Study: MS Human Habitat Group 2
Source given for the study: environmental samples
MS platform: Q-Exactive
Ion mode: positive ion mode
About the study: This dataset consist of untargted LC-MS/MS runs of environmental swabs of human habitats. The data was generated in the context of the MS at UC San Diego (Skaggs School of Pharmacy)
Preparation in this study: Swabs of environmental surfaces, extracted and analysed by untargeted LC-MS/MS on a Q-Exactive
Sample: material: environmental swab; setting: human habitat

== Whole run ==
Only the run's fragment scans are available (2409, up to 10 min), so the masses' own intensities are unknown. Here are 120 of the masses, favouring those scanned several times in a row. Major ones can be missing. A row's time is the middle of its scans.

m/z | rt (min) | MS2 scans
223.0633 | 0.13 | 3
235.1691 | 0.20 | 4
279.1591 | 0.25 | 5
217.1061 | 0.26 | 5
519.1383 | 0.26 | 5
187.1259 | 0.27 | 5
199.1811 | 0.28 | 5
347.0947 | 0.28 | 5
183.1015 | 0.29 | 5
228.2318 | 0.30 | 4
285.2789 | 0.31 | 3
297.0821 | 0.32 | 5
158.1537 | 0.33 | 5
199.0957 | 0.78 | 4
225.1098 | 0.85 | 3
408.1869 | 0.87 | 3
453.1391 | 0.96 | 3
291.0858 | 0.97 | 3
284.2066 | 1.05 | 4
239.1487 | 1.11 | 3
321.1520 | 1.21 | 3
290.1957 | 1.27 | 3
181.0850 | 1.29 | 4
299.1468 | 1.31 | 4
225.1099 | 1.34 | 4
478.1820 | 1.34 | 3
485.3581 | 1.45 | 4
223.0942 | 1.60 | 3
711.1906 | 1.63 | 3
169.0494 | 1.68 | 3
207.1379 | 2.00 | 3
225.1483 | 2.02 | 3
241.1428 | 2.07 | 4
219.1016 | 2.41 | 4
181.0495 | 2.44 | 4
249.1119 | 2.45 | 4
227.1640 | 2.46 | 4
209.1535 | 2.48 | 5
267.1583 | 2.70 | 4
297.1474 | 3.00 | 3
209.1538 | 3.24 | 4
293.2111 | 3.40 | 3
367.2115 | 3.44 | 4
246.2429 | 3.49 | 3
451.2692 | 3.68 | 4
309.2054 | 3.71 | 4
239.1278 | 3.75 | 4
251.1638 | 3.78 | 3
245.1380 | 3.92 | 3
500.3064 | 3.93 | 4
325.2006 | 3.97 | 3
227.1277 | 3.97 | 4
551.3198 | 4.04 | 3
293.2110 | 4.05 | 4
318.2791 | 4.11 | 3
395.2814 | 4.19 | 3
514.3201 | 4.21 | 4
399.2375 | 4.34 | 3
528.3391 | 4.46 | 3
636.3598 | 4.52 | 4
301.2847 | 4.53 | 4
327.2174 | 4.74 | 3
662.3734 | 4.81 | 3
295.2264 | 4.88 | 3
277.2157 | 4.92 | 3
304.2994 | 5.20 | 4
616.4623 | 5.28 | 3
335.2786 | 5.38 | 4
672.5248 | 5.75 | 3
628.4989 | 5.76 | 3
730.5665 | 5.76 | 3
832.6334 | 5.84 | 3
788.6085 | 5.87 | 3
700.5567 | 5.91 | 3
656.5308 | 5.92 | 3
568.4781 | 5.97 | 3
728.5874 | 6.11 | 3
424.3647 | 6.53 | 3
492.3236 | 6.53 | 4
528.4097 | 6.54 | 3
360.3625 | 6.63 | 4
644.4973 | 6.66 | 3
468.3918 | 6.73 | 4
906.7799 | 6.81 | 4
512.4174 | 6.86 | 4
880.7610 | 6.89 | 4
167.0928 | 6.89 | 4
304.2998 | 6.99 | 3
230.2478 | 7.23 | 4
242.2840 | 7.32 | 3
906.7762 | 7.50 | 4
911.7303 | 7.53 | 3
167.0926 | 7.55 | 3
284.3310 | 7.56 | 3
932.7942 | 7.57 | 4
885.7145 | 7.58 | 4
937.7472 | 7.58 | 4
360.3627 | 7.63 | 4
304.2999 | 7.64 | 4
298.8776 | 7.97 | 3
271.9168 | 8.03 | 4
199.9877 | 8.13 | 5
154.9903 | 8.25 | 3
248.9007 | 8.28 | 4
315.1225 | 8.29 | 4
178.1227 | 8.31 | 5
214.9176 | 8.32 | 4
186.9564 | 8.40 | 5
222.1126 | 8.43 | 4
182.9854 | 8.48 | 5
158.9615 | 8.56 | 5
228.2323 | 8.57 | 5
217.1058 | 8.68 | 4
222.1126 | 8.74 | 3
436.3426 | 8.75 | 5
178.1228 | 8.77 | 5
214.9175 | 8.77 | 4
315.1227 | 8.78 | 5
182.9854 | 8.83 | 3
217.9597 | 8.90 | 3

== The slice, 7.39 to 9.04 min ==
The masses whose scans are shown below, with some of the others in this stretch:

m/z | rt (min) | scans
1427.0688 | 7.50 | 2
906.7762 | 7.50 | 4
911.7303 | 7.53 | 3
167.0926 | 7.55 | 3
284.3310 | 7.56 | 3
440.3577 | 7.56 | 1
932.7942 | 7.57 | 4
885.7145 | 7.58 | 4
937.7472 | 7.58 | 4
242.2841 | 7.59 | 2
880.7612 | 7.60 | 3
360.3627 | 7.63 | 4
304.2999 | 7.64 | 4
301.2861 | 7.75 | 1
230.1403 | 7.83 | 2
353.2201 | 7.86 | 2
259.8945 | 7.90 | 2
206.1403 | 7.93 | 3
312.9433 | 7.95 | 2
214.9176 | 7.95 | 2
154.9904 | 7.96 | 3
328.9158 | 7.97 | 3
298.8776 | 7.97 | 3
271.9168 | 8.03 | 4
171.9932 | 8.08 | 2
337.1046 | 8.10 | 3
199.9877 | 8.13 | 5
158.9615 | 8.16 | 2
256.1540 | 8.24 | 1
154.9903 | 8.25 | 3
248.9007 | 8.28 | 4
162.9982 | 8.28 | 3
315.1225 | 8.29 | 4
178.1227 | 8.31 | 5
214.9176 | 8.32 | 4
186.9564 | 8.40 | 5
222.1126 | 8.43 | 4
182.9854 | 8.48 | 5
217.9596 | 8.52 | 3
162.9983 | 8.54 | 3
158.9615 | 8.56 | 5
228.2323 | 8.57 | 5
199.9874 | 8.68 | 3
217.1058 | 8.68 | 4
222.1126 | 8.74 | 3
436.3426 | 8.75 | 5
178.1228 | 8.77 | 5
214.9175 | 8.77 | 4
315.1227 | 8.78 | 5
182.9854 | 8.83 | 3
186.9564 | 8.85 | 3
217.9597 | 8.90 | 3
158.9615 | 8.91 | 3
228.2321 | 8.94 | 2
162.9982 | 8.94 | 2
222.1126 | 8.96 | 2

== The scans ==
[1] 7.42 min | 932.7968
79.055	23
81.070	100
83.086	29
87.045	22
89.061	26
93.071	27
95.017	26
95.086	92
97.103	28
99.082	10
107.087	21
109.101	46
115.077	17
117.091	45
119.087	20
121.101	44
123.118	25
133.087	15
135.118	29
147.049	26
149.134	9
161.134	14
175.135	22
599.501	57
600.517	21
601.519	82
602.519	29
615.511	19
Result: Best ion formula, uncertain: C57H106NO8+. Estimated probability 0.56.
Annotated peaks:
- 81.070 = C6H9+
- 83.086 = C6H11+
- 95.086 = C7H11+
- 109.101 = C8H13+
- 117.091 = C6H13O2+
- 121.101 = C9H13+
- 175.135 = C12H17N+•
- 599.501 = C39H67O4+
- 601.519 = C39H69O4+

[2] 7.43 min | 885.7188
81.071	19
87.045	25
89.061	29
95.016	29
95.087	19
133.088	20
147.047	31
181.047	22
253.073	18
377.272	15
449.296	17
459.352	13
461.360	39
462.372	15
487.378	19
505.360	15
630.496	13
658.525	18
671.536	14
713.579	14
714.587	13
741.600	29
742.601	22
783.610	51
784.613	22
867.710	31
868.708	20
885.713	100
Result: Best ion formula, uncertain: C53H98NaO8+. Another ion of the same compound would help confirm this.

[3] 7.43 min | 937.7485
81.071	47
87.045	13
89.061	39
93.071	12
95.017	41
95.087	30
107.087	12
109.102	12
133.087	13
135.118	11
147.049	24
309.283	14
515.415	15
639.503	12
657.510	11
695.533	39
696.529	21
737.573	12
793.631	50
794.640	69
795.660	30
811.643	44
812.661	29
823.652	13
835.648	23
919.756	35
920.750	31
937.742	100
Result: Composition C57H102NaO8+; not identified further. This scan alone may not settle the call.

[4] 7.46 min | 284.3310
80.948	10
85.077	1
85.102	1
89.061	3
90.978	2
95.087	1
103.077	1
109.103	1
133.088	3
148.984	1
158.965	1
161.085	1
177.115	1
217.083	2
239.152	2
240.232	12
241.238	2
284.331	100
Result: Best ion formula, uncertain: C19H42N+. The call may need more than this one scan.

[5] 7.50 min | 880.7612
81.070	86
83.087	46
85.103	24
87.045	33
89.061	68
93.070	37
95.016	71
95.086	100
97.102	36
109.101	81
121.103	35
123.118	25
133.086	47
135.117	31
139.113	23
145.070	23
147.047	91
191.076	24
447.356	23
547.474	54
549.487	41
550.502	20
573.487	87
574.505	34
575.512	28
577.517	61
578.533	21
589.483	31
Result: Best ion formula, uncertain: C53H102NO8+. Estimated probability 0.86.
Annotated peaks:
- 81.070 = C6H9+
- 87.045 = C4H7O2+
- 93.070 = C7H9+
- 95.086 = C7H11+
- 97.102 = C7H13+
- 109.101 = C8H13+
- 135.117 = C10H15+
- 547.474 = C35H63O4+
- 549.487 = C35H65O4+
- 574.505 = C33H68NO6+
- 577.517 = C37H69O4+

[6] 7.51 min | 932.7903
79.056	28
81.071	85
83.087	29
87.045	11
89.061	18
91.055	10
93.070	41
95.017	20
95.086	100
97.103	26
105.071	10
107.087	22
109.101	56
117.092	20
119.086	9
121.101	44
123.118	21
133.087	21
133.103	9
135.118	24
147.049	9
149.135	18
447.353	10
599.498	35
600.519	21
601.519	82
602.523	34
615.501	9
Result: Best ion formula, uncertain: C57H106NO8+. Another ion of the same compound would help confirm this. Estimated probability 0.88.
Annotated peaks:
- 81.071 = C6H9+
- 87.045 = C4H7O2+
- 93.070 = C7H9+
- 95.086 = C7H11+
- 109.101 = C8H13+
- 119.086 = C9H11+
- 121.101 = C9H13+
- 600.519 = C35H70NO6+
- 601.519 = C39H69O4+
- 615.501 = C39H67O5+

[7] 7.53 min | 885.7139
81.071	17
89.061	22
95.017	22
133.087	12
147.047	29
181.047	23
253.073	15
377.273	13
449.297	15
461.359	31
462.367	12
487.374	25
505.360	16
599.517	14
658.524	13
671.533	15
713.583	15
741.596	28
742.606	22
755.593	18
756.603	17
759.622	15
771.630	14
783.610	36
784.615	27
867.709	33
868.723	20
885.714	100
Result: Best ion formula, uncertain: C53H98NaO8+. Another ion of the same compound would help confirm this.

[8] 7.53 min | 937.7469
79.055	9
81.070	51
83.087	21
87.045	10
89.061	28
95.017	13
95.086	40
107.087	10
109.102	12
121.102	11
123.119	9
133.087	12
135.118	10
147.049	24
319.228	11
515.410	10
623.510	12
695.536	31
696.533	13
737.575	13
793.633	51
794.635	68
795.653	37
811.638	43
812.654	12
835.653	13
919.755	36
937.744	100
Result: Composition C57H102NaO8+; not identified further. This scan alone may not settle the call.

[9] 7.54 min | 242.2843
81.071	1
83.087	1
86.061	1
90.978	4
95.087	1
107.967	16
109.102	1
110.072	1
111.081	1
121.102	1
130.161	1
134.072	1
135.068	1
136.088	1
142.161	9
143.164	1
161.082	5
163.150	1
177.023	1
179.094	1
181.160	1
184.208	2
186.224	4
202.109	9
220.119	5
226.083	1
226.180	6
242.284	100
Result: Composition C16H36N+; not identified further.

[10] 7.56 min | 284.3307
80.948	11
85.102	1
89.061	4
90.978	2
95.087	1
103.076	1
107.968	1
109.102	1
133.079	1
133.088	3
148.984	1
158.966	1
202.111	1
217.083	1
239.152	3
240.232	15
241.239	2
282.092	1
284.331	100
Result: Likely inorganic or metal-containing ion. This scan alone may not settle the call. Estimated probability 0.78.

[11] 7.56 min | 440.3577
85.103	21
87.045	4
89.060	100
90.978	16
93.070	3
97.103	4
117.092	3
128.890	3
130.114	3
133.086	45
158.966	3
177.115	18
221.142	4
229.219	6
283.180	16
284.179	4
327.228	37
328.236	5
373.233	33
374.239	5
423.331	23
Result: Ion C22H50NO7+, likely [M+NH4]+ of C22H46O7; structure open. Estimated probability 0.85. Likely class: Organooxygen compounds.
Annotated peaks:
- 89.060 = C4H9O2+
- 177.115 = C11H15NO+•
- 423.331 = C22H47O7+ (loss of NH3)
Ranked candidates for C22H46O7 [M+NH4]+:
- CCCCCCCCCCOCCOCCOCCOCCOCCOCCO (32%)
- CC(C)CCCCCCCOCCOCCOCCOCCOCCOCCO (4%)
- not listed (64%)

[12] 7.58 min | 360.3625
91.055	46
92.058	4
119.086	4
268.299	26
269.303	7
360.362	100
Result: Likely Cetalkonium, CCCCCCCCCCCCCCCC[N+](C)(C)Cc1ccccc1 or a close isomer (C25H46N, [M]+). Estimated probability 0.80. Likely class: Benzene and substituted derivatives.
Annotated peaks:
- 91.055 = C7H7+
- 119.086 = C9H11+
- 268.299 = C18H38N+ (loss of C7H8)
- 360.362 = C25H46N+ (precursor)

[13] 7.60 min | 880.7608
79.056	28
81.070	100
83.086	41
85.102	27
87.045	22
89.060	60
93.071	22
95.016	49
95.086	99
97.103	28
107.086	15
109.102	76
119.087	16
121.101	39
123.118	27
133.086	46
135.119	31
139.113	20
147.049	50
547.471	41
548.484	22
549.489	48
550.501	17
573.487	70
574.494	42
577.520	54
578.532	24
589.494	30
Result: Best ion formula, uncertain: C53H102NO8+. Estimated probability 0.86.
Annotated peaks:
- 81.070 = C6H9+
- 83.086 = C6H11+
- 95.086 = C7H11+
- 107.086 = C8H11+
- 109.102 = C8H13+
- 121.101 = C9H13+
- 547.471 = C35H63O4+
- 549.489 = C35H65O4+
- 574.494 = C37H66O4+•
- 577.520 = C37H69O4+

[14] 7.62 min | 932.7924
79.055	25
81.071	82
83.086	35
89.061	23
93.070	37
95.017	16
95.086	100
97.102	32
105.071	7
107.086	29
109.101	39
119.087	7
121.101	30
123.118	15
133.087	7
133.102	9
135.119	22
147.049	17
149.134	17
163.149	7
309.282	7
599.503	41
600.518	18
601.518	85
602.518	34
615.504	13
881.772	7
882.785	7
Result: Best ion formula, uncertain: C57H106NO8+. Estimated probability 0.56.
Annotated peaks:
- 81.071 = C6H9+
- 83.086 = C6H11+
- 93.070 = C7H9+
- 95.086 = C7H11+
- 97.102 = C7H13+
- 107.086 = C8H11+
- 109.101 = C8H13+
- 119.087 = C9H11+
- 121.101 = C9H13+
- 599.503 = C39H67O4+
- 600.518 = C35H70NO6+
- 601.518 = C39H69O4+

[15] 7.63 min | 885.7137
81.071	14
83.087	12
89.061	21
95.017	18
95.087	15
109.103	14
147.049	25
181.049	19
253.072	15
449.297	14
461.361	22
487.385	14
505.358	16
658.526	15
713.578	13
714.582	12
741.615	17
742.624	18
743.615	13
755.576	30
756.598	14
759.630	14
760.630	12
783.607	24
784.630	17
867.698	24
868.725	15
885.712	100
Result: Best ion formula, uncertain: C53H98NaO8+. Another ion of the same compound would help confirm this.

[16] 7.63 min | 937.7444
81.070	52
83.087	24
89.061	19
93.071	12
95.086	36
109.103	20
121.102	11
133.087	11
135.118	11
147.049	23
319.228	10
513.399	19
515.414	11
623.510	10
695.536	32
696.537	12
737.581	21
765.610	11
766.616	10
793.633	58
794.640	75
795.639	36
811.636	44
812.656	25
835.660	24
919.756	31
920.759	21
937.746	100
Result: Composition C57H102NaO8+; not identified further. This scan alone may not settle the call.

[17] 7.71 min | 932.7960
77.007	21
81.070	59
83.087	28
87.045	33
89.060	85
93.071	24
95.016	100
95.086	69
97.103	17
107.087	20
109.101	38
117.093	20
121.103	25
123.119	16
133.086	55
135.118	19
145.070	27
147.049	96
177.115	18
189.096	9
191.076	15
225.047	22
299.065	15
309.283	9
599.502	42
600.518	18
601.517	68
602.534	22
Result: By mass alone: 109.101 C8H13+, 95.086 C7H11+, 89.060 C4H9O2+, 87.045 C4H7O2+, 81.070 C6H9+. Often a marker: 89.060 (polyethylene glycol unit); isomers are possible. No formula scored well. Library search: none.

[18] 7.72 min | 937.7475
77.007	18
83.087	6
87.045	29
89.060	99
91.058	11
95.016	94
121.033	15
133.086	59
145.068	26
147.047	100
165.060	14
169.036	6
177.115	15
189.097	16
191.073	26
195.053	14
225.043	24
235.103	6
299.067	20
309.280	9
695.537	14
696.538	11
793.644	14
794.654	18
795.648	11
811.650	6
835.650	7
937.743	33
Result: Composition C57H102NaO8+; not identified further. This scan alone may not settle the call. Some main peaks are unassigned, so the spectrum may be mixed.

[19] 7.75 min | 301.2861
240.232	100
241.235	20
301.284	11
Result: Likely lauramidopropyl dimethylamine oxide, CCCCCCCCCCCC(=O)NCCC[N+](C)(C)[O-] or a close isomer (C17H36N2O2, [M+H]+). Estimated probability 0.76. Likely class: Fatty Acyls.
Annotated peaks:
- 240.232 = C15H30NO+ (loss of C2H7NO)
- 301.284 = C17H37N2O2+ (precursor)

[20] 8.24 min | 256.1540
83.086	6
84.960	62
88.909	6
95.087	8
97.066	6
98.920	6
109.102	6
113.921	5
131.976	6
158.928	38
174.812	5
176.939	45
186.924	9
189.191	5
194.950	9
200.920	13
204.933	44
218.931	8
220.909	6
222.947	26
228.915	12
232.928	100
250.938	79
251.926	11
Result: Likely inorganic or metal-containing ion. Estimated probability 0.80.

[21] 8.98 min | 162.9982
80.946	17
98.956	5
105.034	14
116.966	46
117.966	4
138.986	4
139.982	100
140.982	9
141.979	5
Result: Likely inorganic or metal-containing ion. Estimated probability 0.80.

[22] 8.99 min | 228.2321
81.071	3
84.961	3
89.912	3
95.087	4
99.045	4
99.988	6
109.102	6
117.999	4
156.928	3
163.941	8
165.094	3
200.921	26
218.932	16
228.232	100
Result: Likely inorganic or metal-containing ion. This scan alone may not settle the call. Estimated probability 0.78.

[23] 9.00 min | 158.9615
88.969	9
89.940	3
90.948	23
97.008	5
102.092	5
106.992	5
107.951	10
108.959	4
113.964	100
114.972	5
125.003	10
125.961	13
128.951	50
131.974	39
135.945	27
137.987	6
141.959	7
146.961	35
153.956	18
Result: Likely salt cluster ion. Estimated probability 0.80.

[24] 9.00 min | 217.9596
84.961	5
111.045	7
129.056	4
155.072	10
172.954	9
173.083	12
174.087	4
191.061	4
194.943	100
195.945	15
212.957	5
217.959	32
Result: Likely inorganic or metal-containing ion. Estimated probability 0.80.

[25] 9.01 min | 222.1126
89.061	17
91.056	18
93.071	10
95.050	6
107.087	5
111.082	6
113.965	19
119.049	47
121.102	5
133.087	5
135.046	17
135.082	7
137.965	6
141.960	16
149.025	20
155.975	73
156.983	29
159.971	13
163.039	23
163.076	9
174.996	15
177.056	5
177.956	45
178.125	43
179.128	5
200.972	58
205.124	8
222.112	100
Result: Composition C12H16NO3+; not identified further. This scan alone may not settle the call. Some main peaks are unassigned, so the spectrum may be mixed.

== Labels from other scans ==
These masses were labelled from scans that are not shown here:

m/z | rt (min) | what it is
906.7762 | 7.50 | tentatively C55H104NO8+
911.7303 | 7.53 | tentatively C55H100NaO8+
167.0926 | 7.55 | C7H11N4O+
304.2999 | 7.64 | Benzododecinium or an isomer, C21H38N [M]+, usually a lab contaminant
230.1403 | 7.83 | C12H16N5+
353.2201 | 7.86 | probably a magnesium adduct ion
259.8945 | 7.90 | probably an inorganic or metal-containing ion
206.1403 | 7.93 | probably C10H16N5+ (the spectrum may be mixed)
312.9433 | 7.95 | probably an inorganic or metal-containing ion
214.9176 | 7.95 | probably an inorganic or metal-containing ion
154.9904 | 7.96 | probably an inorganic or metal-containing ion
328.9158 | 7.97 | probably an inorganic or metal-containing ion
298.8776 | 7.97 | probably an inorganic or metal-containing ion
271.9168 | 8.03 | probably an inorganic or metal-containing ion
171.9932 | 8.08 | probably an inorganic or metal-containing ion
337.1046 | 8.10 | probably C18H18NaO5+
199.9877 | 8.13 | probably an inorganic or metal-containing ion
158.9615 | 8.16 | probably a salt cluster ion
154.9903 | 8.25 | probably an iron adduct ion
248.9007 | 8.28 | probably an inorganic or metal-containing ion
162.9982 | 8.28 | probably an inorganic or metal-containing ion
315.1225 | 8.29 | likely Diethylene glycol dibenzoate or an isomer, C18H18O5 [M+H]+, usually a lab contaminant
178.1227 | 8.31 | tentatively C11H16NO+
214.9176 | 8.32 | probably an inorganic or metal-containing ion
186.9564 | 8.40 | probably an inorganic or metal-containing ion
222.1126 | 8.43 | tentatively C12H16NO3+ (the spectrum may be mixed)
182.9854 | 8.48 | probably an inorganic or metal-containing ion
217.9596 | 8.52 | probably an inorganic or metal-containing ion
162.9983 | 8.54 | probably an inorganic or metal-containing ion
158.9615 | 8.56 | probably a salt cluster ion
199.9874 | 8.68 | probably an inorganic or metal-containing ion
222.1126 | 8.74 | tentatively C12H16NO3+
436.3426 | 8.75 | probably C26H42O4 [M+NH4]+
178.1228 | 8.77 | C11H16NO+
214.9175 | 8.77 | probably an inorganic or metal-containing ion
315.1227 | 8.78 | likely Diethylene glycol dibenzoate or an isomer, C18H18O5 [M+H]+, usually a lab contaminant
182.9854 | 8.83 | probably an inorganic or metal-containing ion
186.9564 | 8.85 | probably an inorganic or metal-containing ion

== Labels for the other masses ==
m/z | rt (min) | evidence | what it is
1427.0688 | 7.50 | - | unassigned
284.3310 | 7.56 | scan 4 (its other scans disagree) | tentatively C19H42N+
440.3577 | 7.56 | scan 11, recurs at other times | probably C22H46O7 [M+NH4]+ (perhaps background, or a peak's tail)
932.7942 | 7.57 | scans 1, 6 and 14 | tentatively C57H106NO8+
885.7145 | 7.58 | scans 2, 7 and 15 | tentatively C53H98NaO8+
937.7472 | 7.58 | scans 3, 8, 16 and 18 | probably C57H102NaO8+
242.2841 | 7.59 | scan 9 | probably C16H36N+
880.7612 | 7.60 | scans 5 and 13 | tentatively C53H102NO8+
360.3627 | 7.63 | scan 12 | likely Cetalkonium or an isomer, C25H46N [M]+, usually a lab contaminant
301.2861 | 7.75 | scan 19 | likely lauramidopropyl dimethylamine oxide or an isomer, C17H36N2O2 [M+H]+, usually a lab contaminant
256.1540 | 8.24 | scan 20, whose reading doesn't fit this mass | unassigned
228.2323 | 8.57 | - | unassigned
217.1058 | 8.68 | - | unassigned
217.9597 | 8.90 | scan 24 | probably an inorganic or metal-containing ion
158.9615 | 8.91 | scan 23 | probably a salt cluster ion
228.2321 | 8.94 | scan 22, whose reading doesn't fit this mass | unassigned
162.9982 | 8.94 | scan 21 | probably an inorganic or metal-containing ion
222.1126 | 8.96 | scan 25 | probably C12H16NO3+ (the spectrum may be mixed)